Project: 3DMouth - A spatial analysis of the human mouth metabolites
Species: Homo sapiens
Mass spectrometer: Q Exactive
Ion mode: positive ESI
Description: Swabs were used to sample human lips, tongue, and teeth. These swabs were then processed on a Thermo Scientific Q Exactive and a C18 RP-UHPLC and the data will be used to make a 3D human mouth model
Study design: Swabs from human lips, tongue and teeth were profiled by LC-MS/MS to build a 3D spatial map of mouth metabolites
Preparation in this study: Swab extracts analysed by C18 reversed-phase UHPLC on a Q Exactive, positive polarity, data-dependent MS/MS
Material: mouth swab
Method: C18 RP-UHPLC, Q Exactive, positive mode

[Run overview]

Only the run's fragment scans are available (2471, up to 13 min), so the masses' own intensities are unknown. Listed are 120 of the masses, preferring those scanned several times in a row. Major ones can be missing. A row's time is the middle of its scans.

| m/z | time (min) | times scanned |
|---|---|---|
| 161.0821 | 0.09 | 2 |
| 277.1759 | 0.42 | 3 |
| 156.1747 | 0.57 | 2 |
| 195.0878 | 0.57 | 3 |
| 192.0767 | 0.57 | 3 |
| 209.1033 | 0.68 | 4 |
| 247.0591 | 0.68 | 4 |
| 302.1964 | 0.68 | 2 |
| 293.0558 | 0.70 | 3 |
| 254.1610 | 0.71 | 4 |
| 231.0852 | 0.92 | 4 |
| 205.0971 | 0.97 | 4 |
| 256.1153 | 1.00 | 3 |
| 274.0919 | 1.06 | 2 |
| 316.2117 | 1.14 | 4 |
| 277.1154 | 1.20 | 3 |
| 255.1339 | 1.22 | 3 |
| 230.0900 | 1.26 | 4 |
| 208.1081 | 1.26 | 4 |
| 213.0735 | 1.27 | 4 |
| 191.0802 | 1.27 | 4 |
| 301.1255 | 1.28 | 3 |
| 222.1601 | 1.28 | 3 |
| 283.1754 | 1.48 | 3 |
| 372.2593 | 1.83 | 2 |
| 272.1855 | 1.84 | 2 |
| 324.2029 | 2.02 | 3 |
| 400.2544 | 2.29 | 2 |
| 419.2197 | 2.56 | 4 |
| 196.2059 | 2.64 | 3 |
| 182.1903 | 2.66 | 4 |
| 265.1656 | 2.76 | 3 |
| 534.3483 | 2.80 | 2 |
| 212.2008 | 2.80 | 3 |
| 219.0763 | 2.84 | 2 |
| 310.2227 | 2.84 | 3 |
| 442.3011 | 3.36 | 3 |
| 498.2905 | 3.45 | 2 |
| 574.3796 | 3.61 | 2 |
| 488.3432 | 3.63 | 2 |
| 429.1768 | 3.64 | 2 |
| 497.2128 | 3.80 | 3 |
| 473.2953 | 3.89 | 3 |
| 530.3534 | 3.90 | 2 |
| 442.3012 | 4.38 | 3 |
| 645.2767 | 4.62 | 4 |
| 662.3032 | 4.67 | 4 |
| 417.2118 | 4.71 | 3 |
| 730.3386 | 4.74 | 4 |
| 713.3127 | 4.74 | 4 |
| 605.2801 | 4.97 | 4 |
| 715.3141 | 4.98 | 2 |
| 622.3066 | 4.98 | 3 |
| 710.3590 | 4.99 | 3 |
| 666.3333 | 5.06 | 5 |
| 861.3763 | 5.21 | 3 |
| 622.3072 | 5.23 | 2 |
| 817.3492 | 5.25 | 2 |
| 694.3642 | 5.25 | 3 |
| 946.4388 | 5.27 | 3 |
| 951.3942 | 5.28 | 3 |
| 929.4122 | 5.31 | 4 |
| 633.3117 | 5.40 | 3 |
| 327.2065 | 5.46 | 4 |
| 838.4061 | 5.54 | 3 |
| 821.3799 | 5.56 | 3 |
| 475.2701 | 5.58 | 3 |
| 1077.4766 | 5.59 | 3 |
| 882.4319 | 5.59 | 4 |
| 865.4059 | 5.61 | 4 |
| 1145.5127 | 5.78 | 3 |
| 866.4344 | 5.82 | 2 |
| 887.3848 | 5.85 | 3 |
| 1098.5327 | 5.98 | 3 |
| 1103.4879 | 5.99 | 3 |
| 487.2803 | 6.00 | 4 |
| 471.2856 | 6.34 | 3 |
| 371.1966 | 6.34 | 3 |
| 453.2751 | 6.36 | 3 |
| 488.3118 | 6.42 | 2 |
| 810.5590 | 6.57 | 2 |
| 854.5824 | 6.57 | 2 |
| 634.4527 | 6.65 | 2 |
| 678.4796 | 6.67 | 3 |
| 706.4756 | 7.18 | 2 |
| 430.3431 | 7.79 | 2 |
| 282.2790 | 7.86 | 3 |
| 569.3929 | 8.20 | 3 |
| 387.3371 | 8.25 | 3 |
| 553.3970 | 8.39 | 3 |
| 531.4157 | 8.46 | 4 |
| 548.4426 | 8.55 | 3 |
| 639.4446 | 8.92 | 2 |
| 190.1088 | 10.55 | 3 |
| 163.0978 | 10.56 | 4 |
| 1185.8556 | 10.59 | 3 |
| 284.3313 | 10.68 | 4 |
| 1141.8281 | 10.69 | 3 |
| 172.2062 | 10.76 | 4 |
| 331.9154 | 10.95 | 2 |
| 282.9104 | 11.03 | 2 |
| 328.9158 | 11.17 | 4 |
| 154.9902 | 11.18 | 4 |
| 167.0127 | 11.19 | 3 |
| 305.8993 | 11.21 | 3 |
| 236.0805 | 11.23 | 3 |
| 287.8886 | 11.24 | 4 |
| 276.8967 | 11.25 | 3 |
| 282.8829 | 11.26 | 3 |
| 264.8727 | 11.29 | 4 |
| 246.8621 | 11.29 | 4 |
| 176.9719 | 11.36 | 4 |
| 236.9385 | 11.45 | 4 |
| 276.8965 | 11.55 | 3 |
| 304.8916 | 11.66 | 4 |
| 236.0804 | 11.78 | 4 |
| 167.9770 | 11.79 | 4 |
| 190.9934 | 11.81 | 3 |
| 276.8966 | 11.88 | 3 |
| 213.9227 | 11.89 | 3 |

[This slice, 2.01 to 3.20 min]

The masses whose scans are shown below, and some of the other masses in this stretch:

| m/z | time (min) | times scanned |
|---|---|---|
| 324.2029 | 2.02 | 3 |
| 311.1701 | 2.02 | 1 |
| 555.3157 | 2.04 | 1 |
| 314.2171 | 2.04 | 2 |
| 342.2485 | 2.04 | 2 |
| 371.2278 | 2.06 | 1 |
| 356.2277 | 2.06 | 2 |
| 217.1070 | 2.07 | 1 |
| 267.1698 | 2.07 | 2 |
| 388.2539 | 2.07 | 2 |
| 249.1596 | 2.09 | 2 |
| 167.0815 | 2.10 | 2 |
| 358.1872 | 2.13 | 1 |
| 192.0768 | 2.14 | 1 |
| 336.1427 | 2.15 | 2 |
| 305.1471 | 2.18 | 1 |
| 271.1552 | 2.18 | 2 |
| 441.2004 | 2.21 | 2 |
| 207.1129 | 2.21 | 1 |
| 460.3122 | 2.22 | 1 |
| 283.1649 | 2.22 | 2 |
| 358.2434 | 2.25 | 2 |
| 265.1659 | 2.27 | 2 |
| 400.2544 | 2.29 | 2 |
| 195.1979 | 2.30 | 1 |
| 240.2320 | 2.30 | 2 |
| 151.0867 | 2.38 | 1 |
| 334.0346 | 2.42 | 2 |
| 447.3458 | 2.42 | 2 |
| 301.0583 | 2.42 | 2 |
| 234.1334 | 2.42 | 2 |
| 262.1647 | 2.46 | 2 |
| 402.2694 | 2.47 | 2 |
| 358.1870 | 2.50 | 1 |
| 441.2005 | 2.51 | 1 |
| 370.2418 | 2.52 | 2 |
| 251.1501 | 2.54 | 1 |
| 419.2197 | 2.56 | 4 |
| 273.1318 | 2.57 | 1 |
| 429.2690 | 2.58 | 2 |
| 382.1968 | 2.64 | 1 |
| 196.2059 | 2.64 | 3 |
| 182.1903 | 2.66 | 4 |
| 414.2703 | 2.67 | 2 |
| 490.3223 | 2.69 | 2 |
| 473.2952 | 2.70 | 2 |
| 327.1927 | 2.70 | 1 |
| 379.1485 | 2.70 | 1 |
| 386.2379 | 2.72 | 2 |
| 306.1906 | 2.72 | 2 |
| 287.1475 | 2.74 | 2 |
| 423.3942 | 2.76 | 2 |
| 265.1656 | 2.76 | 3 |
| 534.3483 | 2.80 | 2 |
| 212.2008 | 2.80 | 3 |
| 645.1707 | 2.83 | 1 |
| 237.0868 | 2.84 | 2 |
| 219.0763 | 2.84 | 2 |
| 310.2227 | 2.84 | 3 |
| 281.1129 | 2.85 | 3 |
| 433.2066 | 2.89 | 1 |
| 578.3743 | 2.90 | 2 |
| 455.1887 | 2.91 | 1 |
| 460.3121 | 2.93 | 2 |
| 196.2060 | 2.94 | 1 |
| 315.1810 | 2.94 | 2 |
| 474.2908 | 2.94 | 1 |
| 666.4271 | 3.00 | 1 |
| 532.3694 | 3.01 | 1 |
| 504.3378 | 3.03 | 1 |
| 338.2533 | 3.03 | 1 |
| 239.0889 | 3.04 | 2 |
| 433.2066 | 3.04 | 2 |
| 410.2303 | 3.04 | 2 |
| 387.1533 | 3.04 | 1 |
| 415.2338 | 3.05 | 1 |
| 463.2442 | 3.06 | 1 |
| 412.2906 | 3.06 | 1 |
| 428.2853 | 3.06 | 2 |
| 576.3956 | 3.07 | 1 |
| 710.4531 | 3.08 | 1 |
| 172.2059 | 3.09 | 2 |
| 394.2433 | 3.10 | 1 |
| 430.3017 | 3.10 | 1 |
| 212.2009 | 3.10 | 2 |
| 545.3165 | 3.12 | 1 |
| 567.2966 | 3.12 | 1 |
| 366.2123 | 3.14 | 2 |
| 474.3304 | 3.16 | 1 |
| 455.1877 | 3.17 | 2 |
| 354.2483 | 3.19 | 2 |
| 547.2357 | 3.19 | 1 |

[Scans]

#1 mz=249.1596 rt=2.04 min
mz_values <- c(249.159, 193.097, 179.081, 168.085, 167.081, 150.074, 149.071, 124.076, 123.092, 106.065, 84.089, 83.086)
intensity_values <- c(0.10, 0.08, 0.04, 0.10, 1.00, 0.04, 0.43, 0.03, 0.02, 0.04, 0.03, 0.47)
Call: C14H21N2O2+; most likely C14H20N2O2 as [M+H]+. No structure assigned. (p = 0.93) Class: Benzene and substituted derivatives.

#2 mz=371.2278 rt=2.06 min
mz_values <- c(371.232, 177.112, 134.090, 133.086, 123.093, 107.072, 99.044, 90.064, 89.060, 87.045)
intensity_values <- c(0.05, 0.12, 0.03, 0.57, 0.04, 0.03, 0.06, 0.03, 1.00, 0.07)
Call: Fragment formulas: 177.112 C8H17O4+, 99.044 C5H7O2+, 89.060 C4H9O2+, 87.045 C4H7O2+. Best structure, with high confidence: Octaethylene glycol, OCCOCCOCCOCCOCCOCCOCCOCCO (C16H34O9, [M+H]+). (p = 0.92). Class: Organooxygen compounds.
Candidates for C16H34O9 [M+H]+, with the chance of each: Octaethylene glycol, OCCOCCOCCOCCOCCOCCOCCOCCO (0.92); other (0.08)

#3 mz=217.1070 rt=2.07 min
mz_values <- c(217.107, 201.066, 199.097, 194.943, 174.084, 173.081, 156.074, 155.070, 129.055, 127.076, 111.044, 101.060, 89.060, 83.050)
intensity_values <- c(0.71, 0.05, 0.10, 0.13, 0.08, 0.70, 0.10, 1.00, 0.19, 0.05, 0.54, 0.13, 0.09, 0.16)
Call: Assigned ions: 129.055 C6H9O3+, 111.044 C6H7O2+. Ion formula C10H17O5+; adduct and structure open. (p = 0.99)

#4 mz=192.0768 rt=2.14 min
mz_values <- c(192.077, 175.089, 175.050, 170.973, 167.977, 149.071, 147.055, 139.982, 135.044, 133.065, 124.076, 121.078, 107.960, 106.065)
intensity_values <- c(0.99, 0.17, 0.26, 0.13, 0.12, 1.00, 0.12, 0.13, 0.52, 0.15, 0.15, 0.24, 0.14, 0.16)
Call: Fragment formulas: 149.071 C8H9N2O+, 135.044 C8H7O2+. C9H10N3O2+; most likely C9H9N3O2 as [M+H]+. No structure assigned. (p = 0.95)

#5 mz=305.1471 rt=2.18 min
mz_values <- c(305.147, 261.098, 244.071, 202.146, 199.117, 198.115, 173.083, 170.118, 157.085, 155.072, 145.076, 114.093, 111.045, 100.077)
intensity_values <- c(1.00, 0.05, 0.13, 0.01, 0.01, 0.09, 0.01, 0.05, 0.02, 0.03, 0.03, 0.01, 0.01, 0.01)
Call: C14H22N2NaO4+; most likely C14H22N2O4 as [M+Na]+. No structure assigned. (p = 0.92) Class: Benzene and substituted derivatives. Another ion of the same compound would help confirm this.

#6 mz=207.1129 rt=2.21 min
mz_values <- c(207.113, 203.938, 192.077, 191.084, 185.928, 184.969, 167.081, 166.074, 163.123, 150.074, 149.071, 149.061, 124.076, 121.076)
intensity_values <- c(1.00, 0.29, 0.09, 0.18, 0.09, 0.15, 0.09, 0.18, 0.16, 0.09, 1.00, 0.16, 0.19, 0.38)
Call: Fragments: 149.071 C8H9N2O+, 124.076 C7H10NO+, 121.076 C7H9N2+. C11H15N2O2+; most likely C11H14N2O2 as [M+H]+. No structure assigned. (p = 0.99) Class: Benzene and substituted derivatives.

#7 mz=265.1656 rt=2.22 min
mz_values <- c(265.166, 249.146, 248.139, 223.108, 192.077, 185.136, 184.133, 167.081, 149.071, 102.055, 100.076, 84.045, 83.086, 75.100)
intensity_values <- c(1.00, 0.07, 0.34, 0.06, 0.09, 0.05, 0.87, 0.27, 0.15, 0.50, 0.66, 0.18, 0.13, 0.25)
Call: Assigned product ions: 248.139 C13H18N3O2+, 184.133 C10H18NO2+, 102.055 C4H8NO2+, 100.076 C5H10NO+. C13H21N4O2+; most likely C13H20N4O2 as [M+H]+. No structure assigned. (p = 0.74) Class: Benzene and substituted derivatives.

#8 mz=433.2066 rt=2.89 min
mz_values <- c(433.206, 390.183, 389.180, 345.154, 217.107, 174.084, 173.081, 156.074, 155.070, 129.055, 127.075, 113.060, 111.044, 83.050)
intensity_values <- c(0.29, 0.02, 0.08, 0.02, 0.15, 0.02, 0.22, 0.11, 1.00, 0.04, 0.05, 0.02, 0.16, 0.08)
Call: Fragment formulas: 217.107 C10H17O5+, 111.044 C6H7O2+, 83.050 C5H7O+. [M+H]+ of C20H32O10; best candidate, uncertain: 1,4,7,14,17,20-hexaoxacyclohexacosane-8,13,21,26-tetrone, O=C1CCCCC(=O)OCCOCCOC(=O)CCCCC(=O)OCCOCCO1. (p = 0.67). Class: Carboxylic acids and derivatives.
Candidates for C20H32O10 [M+H]+, with the chance of each: 1,4,7,14,17,20-hexaoxacyclohexacosane-8,13,21,26-tetrone, O=C1CCCCC(=O)OCCOCCOC(=O)CCCCC(=O)OCCOCCO1 (0.67); other (0.33)

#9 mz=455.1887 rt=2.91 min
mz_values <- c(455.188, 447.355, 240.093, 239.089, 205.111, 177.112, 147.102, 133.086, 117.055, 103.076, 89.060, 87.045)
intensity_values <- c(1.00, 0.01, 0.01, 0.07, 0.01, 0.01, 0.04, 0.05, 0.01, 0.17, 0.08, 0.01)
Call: [M+Na]+ of C20H32O10; best candidate, uncertain: 1,4,7,14,17,20-hexaoxacyclohexacosane-8,13,21,26-tetrone, O=C1CCCCC(=O)OCCOCCOC(=O)CCCCC(=O)OCCOCCO1. (p = 0.61) Class: Carboxylic acids and derivatives. Another ion of the same compound would help confirm this.

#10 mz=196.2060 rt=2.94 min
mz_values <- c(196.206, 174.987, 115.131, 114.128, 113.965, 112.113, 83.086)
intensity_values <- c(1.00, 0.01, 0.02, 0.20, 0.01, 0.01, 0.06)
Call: Fragments: 114.128 C7H16N+, 83.086 C6H11+. Likely N,N-Dicyclohexylmethylamine, CN(C1CCCCC1)C1CCCCC1 (C13H25N, [M+H]+). (p = 0.88). Class: Organonitrogen compounds.
Candidates for C13H25N [M+H]+, with the chance of each: N,N-Dicyclohexylmethylamine, CN(C1CCCCC1)C1CCCCC1 (0.88); N-hept-6-enylcyclohexanamine, C=CCCCCCNC1CCCCC1 (0.05); other (0.07)

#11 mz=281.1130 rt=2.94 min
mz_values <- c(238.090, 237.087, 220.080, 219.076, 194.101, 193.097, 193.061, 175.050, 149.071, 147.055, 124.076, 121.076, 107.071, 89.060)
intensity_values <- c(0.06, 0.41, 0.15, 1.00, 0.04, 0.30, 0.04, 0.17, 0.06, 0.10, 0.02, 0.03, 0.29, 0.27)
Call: Ion formula probably C13H17N2O5+. This scan alone may not settle the call. (p = 0.76).
Candidates, with the chance of each: Cc1ccc(NC(=O)OCCO)cc1NC(=O)OCCO as [M+H-H2O]+ (0.24); C=COC(=O)Nc1cc(NC(=O)OCCO)ccc1C as [M+H]+ (in silico) (0.03); other (0.73)

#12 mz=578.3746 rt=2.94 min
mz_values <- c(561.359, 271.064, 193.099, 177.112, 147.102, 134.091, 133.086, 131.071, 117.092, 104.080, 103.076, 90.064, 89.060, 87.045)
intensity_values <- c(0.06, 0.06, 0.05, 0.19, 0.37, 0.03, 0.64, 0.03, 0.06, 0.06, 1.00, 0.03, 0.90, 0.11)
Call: Fragment formulas: 147.102 C7H15O3+, 103.076 C5H11O2+, 89.060 C4H9O2+. Likely COCCOCCOCCOCCOCCOCCOCCOCCOCCOCCOCCOCCO (C25H52O13, [M+NH4]+). (p = 0.70). Class: Organooxygen compounds.
Candidates for C25H52O13 [M+NH4]+, with the chance of each: COCCOCCOCCOCCOCCOCCOCCOCCOCCOCCOCCOCCO (0.70); other (0.30)

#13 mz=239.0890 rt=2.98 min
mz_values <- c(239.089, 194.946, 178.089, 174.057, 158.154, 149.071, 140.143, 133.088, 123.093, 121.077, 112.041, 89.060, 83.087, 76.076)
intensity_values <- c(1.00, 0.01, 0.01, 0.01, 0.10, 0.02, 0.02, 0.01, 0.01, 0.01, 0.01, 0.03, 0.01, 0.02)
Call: Ion formula C10H16NaO5+; adduct and structure open. Another ion of the same compound would help confirm this.

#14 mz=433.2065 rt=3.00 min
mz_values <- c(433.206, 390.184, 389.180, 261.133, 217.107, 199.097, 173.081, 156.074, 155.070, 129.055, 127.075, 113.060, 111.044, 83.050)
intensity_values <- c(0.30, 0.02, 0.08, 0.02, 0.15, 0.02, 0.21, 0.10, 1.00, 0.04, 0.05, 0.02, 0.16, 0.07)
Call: Fragment formulas: 389.180 C18H29O9+, 217.107 C10H17O5+, 129.055 C6H9O3+, 127.075 C7H11O2+, 111.044 C6H7O2+, 83.050 C5H7O+. [M+H]+ of C20H32O10; best candidate, uncertain: 1,4,7,14,17,20-hexaoxacyclohexacosane-8,13,21,26-tetrone, O=C1CCCCC(=O)OCCOCCOC(=O)CCCCC(=O)OCCOCCO1. (p = 0.67). Class: Carboxylic acids and derivatives.
Candidates for C20H32O10 [M+H]+, with the chance of each: 1,4,7,14,17,20-hexaoxacyclohexacosane-8,13,21,26-tetrone, O=C1CCCCC(=O)OCCOCCOC(=O)CCCCC(=O)OCCOCCO1 (0.67); other (0.33)

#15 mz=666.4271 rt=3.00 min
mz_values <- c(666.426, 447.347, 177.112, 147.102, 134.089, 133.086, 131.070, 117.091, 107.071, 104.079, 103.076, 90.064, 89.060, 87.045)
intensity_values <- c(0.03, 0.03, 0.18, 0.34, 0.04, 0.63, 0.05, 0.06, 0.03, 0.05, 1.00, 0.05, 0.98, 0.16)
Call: Peaks explained: 103.076 C5H11O2+, 89.060 C4H9O2+. Likely COCCOCCOCCOCCOCCOCCOCCOCCOCCOCCOCCOCCOCCOCCO (C29H60O15, [M+NH4]+). (p = 0.72). Class: Organooxygen compounds.
Candidates for C29H60O15 [M+NH4]+, with the chance of each: COCCOCCOCCOCCOCCOCCOCCOCCOCCOCCOCCOCCOCCOCCO (0.72); other (0.28)

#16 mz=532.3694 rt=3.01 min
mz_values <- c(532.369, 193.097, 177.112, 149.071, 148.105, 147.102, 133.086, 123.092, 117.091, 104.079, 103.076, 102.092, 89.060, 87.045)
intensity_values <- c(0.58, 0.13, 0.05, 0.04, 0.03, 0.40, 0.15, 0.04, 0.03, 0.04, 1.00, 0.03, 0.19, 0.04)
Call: Fragments: 147.102 C7H15O3+, 103.076 C5H11O2+, 89.060 C4H9O2+. Ion formula probably C24H54NO11+. (p = 0.54).
Candidates for C24H50O11 [M+NH4]+, with the chance of each: COCCOCCOCCOCCOCCOCCOCCOCCOCCOCCOC(C)C (0.38); other (0.62)

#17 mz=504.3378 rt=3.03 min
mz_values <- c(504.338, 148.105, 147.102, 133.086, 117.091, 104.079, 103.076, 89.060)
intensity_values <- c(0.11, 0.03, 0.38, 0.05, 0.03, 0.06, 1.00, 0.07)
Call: Fragments: 147.102 C7H15O3+, 103.076 C5H11O2+, 89.060 C4H9O2+. C22H50NO11+; most likely C22H46O11 as [M+NH4]+. No structure assigned. (p = 0.95). Class: Organooxygen compounds.
Candidates for C22H46O11 [M+NH4]+, with the chance of each: COCCOCCOCCOCCOCCOCCOCCOCCOCCOCCOC (0.27); other (0.73)

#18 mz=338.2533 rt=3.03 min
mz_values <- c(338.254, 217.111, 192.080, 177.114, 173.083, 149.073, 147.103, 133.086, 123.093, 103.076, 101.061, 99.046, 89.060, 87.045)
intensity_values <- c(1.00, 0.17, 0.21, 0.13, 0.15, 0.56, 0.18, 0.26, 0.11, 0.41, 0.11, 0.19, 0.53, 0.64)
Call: Ion formula probably C16H36NO6+. This scan alone may not settle the call. (p = 0.70)

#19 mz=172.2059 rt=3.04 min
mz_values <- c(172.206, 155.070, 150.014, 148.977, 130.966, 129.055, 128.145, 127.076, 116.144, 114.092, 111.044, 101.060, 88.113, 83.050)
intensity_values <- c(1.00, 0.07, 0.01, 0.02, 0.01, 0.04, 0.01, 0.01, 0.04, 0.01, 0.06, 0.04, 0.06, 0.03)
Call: Ion formula probably C11H26N+. This spectrum alone may not be enough to confirm it.

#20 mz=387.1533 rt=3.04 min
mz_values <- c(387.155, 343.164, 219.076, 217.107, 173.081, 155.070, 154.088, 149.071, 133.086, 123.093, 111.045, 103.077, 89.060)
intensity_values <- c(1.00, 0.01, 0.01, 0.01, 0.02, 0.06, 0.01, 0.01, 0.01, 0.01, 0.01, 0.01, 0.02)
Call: Ion formula probably C18H24N2NaO6+. Another ion of the same compound would help confirm this. (p = 0.68)

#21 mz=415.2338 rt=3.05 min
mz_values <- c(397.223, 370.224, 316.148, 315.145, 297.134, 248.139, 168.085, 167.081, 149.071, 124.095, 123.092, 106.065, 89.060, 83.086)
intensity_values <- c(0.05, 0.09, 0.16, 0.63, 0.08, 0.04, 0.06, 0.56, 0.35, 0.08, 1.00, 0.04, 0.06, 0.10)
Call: Assigned ions: 315.145 C16H19N4O3+, 297.134 C16H17N4O2+, 167.081 C8H11N2O2+, 149.071 C8H9N2O+, 123.092 C7H11N2+, 83.086 C6H11+. Ion formula probably C22H31N4O4+. (p = 0.78)

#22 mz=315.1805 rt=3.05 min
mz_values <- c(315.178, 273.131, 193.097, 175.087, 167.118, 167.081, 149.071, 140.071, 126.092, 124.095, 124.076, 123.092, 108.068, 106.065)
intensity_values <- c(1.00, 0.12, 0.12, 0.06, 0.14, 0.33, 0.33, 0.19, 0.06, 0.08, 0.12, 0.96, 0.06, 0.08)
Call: Low-mass fragments fit 123.092 C7H11N2+, 106.065 C7H8N+.

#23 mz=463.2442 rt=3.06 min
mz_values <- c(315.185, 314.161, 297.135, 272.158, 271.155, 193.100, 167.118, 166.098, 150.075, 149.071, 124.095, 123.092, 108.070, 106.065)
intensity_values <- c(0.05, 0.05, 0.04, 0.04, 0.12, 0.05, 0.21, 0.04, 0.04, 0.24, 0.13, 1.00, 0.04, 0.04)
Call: Fragment formulas: 315.185 C22H23N2+, 314.161 C16H20N5O2+, 271.155 C15H19N4O+, 167.118 C9H15N2O+, 149.071 C8H9N2O+, 123.092 C7H11N2+. C25H31N6O3+; most likely C25H30N6O3 as [M+H]+. No structure assigned. (p = 0.86) Class: Benzene and substituted derivatives.

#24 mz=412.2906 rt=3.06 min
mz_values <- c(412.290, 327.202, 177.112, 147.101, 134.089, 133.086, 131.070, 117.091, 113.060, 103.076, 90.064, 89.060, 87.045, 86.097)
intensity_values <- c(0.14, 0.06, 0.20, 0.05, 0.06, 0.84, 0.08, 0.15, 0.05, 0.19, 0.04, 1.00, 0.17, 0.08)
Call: Fragment formulas: 177.112 C8H17O4+, 89.060 C4H9O2+. Ion formula probably C19H42NO8+. (p = 0.76)

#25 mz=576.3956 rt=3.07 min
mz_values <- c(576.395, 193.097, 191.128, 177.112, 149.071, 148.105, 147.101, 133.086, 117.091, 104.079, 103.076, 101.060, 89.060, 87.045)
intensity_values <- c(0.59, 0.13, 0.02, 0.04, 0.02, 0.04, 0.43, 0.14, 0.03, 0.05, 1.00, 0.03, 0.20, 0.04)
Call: C26H58NO12+; most likely C26H54O12 as [M+NH4]+. No structure assigned. (p = 0.76). Class: Organooxygen compounds.
Candidates for C26H54O12 [M+NH4]+, with the chance of each: COCCOCCOCCOCCOCCOCCOCCOCCOCCOCCOCCOC(C)C (0.47); CCCOCCOCCOCCOCCOCCOCCOCCOCCOCCOCCOCCOC (0.10); CCOCCOCCOCCOCCOCCOCCOCCOCCOCCOCCOCCOCC (0.03); other (0.40)

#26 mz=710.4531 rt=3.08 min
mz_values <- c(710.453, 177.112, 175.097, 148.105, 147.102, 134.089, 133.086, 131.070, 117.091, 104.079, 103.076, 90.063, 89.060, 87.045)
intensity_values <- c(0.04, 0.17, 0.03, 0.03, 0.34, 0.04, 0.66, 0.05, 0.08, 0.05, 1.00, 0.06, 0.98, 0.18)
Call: Fragments: 177.112 C8H17O4+, 147.102 C7H15O3+, 117.091 C6H13O2+, 103.076 C5H11O2+, 89.060 C4H9O2+, 87.045 C4H7O2+. [M+NH4]+ of C31H64O16; best candidate, uncertain: COCCOCCOCCOCCOCCOCCOCCOCCOCCOCCOCCOCCOCCOCCOCCO. (p = 0.62). Class: Organooxygen compounds.
Candidates for C31H64O16 [M+NH4]+, with the chance of each: COCCOCCOCCOCCOCCOCCOCCOCCOCCOCCOCCOCCOCCOCCOCCO (0.62); other (0.38)

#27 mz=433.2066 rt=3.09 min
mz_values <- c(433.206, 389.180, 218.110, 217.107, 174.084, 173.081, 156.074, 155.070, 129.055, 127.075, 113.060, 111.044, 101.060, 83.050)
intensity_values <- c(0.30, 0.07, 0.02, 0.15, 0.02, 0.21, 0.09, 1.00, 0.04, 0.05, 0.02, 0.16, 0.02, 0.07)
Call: Fragment formulas: 389.180 C18H29O9+, 217.107 C10H17O5+, 111.044 C6H7O2+, 83.050 C5H7O+. [M+H]+ of C20H32O10; best candidate, uncertain: 1,4,7,14,17,20-hexaoxacyclohexacosane-8,13,21,26-tetrone, O=C1CCCCC(=O)OCCOCCOC(=O)CCCCC(=O)OCCOCCO1. (p = 0.67). Class: Carboxylic acids and derivatives.
Candidates for C20H32O10 [M+H]+, with the chance of each: 1,4,7,14,17,20-hexaoxacyclohexacosane-8,13,21,26-tetrone, O=C1CCCCC(=O)OCCOCCOC(=O)CCCCC(=O)OCCOCCO1 (0.67); other (0.33)

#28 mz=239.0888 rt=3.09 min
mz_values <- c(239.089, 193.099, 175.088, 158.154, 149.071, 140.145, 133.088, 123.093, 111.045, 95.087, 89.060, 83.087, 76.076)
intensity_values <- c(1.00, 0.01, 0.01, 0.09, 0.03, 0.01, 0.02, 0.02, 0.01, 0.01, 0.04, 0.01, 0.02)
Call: Ion formula C10H16NaO5+; adduct and structure open. Another ion of the same compound would help confirm this.

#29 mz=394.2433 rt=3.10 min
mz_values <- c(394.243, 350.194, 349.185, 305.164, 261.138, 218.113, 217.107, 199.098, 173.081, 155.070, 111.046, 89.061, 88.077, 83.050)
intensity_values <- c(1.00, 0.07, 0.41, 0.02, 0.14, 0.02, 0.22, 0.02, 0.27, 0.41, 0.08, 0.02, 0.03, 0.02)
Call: Ion formula probably C18H36NO8+. This scan alone may not settle the call. (p = 0.78)

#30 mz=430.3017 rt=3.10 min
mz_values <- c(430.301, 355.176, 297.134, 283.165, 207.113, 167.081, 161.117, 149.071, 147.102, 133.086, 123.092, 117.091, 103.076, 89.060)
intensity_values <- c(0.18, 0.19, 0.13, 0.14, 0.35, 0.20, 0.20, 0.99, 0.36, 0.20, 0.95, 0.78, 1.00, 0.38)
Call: Fragments: 117.091 C6H13O2+, 103.076 C5H11O2+, 89.060 C4H9O2+. C19H44NO9+; most likely C19H40O9 as [M+NH4]+. No structure assigned.

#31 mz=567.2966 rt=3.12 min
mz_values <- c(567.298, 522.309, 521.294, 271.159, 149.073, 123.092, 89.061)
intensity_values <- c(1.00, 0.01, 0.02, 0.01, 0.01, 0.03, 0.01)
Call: Ion formula probably C24H48NaO13+. Another ion of the same compound would help confirm this.

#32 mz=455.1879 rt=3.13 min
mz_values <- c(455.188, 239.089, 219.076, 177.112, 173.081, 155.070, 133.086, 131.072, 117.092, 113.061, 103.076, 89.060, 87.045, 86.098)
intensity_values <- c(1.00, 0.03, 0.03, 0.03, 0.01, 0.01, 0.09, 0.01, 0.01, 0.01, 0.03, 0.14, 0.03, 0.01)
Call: [2M+Na]+ of C10H16O5; best candidate, uncertain: Lactone G (AA-DEG), O=C1CCCCC(=O)OCCOCCO1. Another ion of the same compound would help confirm this. (p = 0.58)

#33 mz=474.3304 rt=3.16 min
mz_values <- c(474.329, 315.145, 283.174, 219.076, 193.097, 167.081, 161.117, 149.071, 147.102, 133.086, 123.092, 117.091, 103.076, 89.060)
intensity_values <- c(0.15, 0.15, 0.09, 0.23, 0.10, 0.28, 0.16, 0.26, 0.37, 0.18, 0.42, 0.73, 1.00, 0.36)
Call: Assigned product ions: 117.091 C6H13O2+, 103.076 C5H11O2+. C21H48NO10+; most likely C21H44O10 as [M+NH4]+. No structure assigned. (p = 0.89) Class: Organooxygen compounds.

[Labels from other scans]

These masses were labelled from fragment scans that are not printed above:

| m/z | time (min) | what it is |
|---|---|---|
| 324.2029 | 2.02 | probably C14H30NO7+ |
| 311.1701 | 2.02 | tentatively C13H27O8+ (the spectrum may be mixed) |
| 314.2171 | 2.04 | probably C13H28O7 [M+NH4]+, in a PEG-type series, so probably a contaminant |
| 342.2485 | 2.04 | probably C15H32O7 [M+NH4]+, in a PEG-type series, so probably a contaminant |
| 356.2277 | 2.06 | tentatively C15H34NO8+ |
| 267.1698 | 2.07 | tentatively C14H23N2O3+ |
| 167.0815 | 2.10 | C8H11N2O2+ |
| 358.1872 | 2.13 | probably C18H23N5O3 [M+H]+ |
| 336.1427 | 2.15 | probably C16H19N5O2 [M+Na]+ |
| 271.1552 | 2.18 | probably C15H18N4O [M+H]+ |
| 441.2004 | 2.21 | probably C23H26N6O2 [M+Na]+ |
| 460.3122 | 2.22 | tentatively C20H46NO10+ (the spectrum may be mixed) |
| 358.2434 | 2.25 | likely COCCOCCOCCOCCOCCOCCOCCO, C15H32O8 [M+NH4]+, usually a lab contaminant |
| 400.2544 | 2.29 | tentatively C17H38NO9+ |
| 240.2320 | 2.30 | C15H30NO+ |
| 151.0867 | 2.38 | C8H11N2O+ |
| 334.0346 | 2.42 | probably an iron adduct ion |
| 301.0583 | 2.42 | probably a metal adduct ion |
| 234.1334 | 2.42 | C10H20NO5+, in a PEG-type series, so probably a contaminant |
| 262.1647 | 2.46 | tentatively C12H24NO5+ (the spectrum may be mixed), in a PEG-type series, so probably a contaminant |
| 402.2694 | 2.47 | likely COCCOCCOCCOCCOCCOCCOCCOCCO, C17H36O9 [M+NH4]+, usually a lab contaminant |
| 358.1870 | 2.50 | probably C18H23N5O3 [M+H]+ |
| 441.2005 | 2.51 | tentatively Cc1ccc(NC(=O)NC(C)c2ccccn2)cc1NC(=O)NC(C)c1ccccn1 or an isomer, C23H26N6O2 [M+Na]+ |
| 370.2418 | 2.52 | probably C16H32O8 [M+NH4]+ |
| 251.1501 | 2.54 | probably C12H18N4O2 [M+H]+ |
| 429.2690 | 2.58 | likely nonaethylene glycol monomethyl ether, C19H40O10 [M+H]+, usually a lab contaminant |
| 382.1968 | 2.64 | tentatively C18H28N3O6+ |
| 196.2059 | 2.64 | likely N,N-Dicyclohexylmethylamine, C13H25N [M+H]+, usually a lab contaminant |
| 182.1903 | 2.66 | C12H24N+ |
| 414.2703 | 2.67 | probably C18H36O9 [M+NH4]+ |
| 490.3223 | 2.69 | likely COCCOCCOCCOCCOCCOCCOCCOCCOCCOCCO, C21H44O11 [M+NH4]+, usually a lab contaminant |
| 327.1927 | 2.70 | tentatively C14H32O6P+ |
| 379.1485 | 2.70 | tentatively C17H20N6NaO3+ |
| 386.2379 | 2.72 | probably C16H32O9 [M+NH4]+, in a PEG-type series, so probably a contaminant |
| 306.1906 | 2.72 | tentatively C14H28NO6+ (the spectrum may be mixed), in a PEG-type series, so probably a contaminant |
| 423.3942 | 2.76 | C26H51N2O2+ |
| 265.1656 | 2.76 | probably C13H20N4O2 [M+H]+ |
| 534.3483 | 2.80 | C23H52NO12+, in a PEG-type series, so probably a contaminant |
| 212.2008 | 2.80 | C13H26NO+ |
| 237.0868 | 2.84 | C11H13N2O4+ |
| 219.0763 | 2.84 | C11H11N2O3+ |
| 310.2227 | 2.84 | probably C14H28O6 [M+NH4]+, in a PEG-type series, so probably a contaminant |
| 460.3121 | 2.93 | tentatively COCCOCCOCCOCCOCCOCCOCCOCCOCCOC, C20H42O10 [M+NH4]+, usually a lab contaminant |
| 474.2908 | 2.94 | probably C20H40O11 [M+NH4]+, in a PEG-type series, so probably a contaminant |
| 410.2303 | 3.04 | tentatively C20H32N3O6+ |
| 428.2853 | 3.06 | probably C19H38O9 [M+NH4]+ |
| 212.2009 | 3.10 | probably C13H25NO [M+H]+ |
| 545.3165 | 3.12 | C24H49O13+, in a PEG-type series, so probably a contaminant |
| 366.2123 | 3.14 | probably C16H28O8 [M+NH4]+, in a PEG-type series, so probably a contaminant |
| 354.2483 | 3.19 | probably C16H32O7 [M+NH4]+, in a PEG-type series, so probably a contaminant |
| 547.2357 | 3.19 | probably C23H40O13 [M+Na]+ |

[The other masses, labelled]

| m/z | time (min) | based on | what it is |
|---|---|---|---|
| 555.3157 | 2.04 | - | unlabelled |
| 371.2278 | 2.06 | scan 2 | Octaethylene glycol, C16H34O9 [M+H]+, usually a lab contaminant |
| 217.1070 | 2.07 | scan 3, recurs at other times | C10H17O5+ (perhaps background, or a peak's tail) |
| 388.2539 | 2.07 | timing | probably [M+NH4]+ of the molecule that gives 371.2278 (Octaethylene glycol), usually a lab contaminant |
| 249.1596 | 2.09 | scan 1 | probably C14H20N2O2 [M+H]+ |
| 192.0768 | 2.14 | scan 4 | probably C9H9N3O2 [M+H]+ |
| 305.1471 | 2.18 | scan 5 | probably C14H22N2O4 [M+Na]+ |
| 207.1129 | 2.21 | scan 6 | probably C11H14N2O2 [M+H]+ |
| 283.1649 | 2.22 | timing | probably [M+H]+ of the molecule that gives 305.1471 (C14H22N2O4) |
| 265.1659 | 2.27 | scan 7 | probably C13H20N4O2 [M+H]+ |
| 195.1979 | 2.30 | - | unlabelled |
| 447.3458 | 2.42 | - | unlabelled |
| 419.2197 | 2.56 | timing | probably [M+H]+ of the molecule that gives 441.2005 (C23H26N6O2) |
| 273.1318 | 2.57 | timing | probably [M+Na]+ of the molecule that gives 251.1501 (C12H18N4O2) |
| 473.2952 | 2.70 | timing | probably [M+H]+ of the molecule that gives 490.3223 (likely COCCOCCOCCOCCOCCOCCOCCOCCOCCOCCO), usually a lab contaminant |
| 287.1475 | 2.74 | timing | probably [M+Na]+ of the molecule that gives 265.1656 (C13H20N4O2) |
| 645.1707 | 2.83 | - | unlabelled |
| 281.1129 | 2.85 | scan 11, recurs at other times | tentatively C13H17N2O5+ (perhaps background, or a peak's tail) |
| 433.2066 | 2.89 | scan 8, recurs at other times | tentatively 1,4,7,14,17,20-hexaoxacyclohexacosane-8,13,21,26-tetrone, C20H32O10 [M+H]+, usually a lab contaminant (perhaps background, or a peak's tail) |
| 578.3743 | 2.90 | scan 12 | likely COCCOCCOCCOCCOCCOCCOCCOCCOCCOCCOCCOCCO, C25H52O13 [M+NH4]+, usually a lab contaminant |
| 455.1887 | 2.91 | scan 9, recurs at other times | tentatively 1,4,7,14,17,20-hexaoxacyclohexacosane-8,13,21,26-tetrone, C20H32O10 [M+Na]+, usually a lab contaminant (perhaps background, or a peak's tail) |
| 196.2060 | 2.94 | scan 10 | likely N,N-Dicyclohexylmethylamine, C13H25N [M+H]+, usually a lab contaminant |
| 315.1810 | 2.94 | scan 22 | unlabelled |
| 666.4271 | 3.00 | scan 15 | likely COCCOCCOCCOCCOCCOCCOCCOCCOCCOCCOCCOCCOCCOCCO, C29H60O15 [M+NH4]+, usually a lab contaminant |
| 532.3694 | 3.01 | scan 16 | tentatively C24H54NO11+, in a PEG-type series, so probably a contaminant |
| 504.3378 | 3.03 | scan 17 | probably C22H46O11 [M+NH4]+ |
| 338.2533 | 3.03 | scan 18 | tentatively C16H36NO6+, in a PEG-type series, so probably a contaminant |
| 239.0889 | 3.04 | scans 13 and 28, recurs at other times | probably C10H16NaO5+ (perhaps background, or a peak's tail) |
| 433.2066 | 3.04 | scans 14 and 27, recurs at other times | tentatively 1,4,7,14,17,20-hexaoxacyclohexacosane-8,13,21,26-tetrone, C20H32O10 [M+H]+, usually a lab contaminant (perhaps background, or a peak's tail) |
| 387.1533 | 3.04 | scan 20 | tentatively C18H24N2NaO6+ |
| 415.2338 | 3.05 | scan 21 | tentatively C22H31N4O4+ |
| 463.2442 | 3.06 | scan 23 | probably C25H30N6O3 [M+H]+ |
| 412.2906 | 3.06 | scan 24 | tentatively C19H42NO8+ |
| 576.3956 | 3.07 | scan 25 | probably C26H54O12 [M+NH4]+, in a PEG-type series, so probably a contaminant |
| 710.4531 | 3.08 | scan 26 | tentatively COCCOCCOCCOCCOCCOCCOCCOCCOCCOCCOCCOCCOCCOCCOCCO, C31H64O16 [M+NH4]+, usually a lab contaminant |
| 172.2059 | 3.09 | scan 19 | tentatively C11H26N+ |
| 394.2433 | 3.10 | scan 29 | tentatively C18H36NO8+, in a PEG-type series, so probably a contaminant |
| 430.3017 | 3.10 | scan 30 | probably C19H40O9 [M+NH4]+ |
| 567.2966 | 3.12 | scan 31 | tentatively C24H48NaO13+ |
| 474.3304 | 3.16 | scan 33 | probably C21H44O10 [M+NH4]+ |
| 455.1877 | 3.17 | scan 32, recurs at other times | tentatively Lactone G (AA-DEG), C10H16O5 [2M+Na]+, usually a lab contaminant (perhaps background, or a peak's tail) |

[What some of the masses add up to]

- At 2.06 min, 2 masses probably come from one molecule, Octaethylene glycol (C16H34O9), usually a lab contaminant: 371.2278 [M+H]+ and 388.2539 [M+NH4]+.
- At 2.18 min, 2 masses probably come from one molecule, C14H22N2O4: 305.1471 [M+Na]+ and 283.1649 [M+H]+.
- At 2.51 min, 2 masses probably come from one molecule, tentatively Cc1ccc(NC(=O)NC(C)c2ccccn2)cc1NC(=O)NC(C)c1ccccn1 or an isomer (C23H26N6O2): 441.2005 [M+Na]+ and 419.2197 [M+H]+.
- At 2.54 min, 2 masses probably come from one molecule, C12H18N4O2: 251.1501 [M+H]+ and 273.1318 [M+Na]+.
- At 2.69 min, 2 masses probably come from one molecule, likely COCCOCCOCCOCCOCCOCCOCCOCCOCCOCCO (C21H44O11), usually a lab contaminant: 490.3223 [M+NH4]+ and 473.2952 [M+H]+.
- At 2.76 min, 2 masses probably come from one molecule, C13H20N4O2: 265.1656 [M+H]+ and 287.1475 [M+Na]+.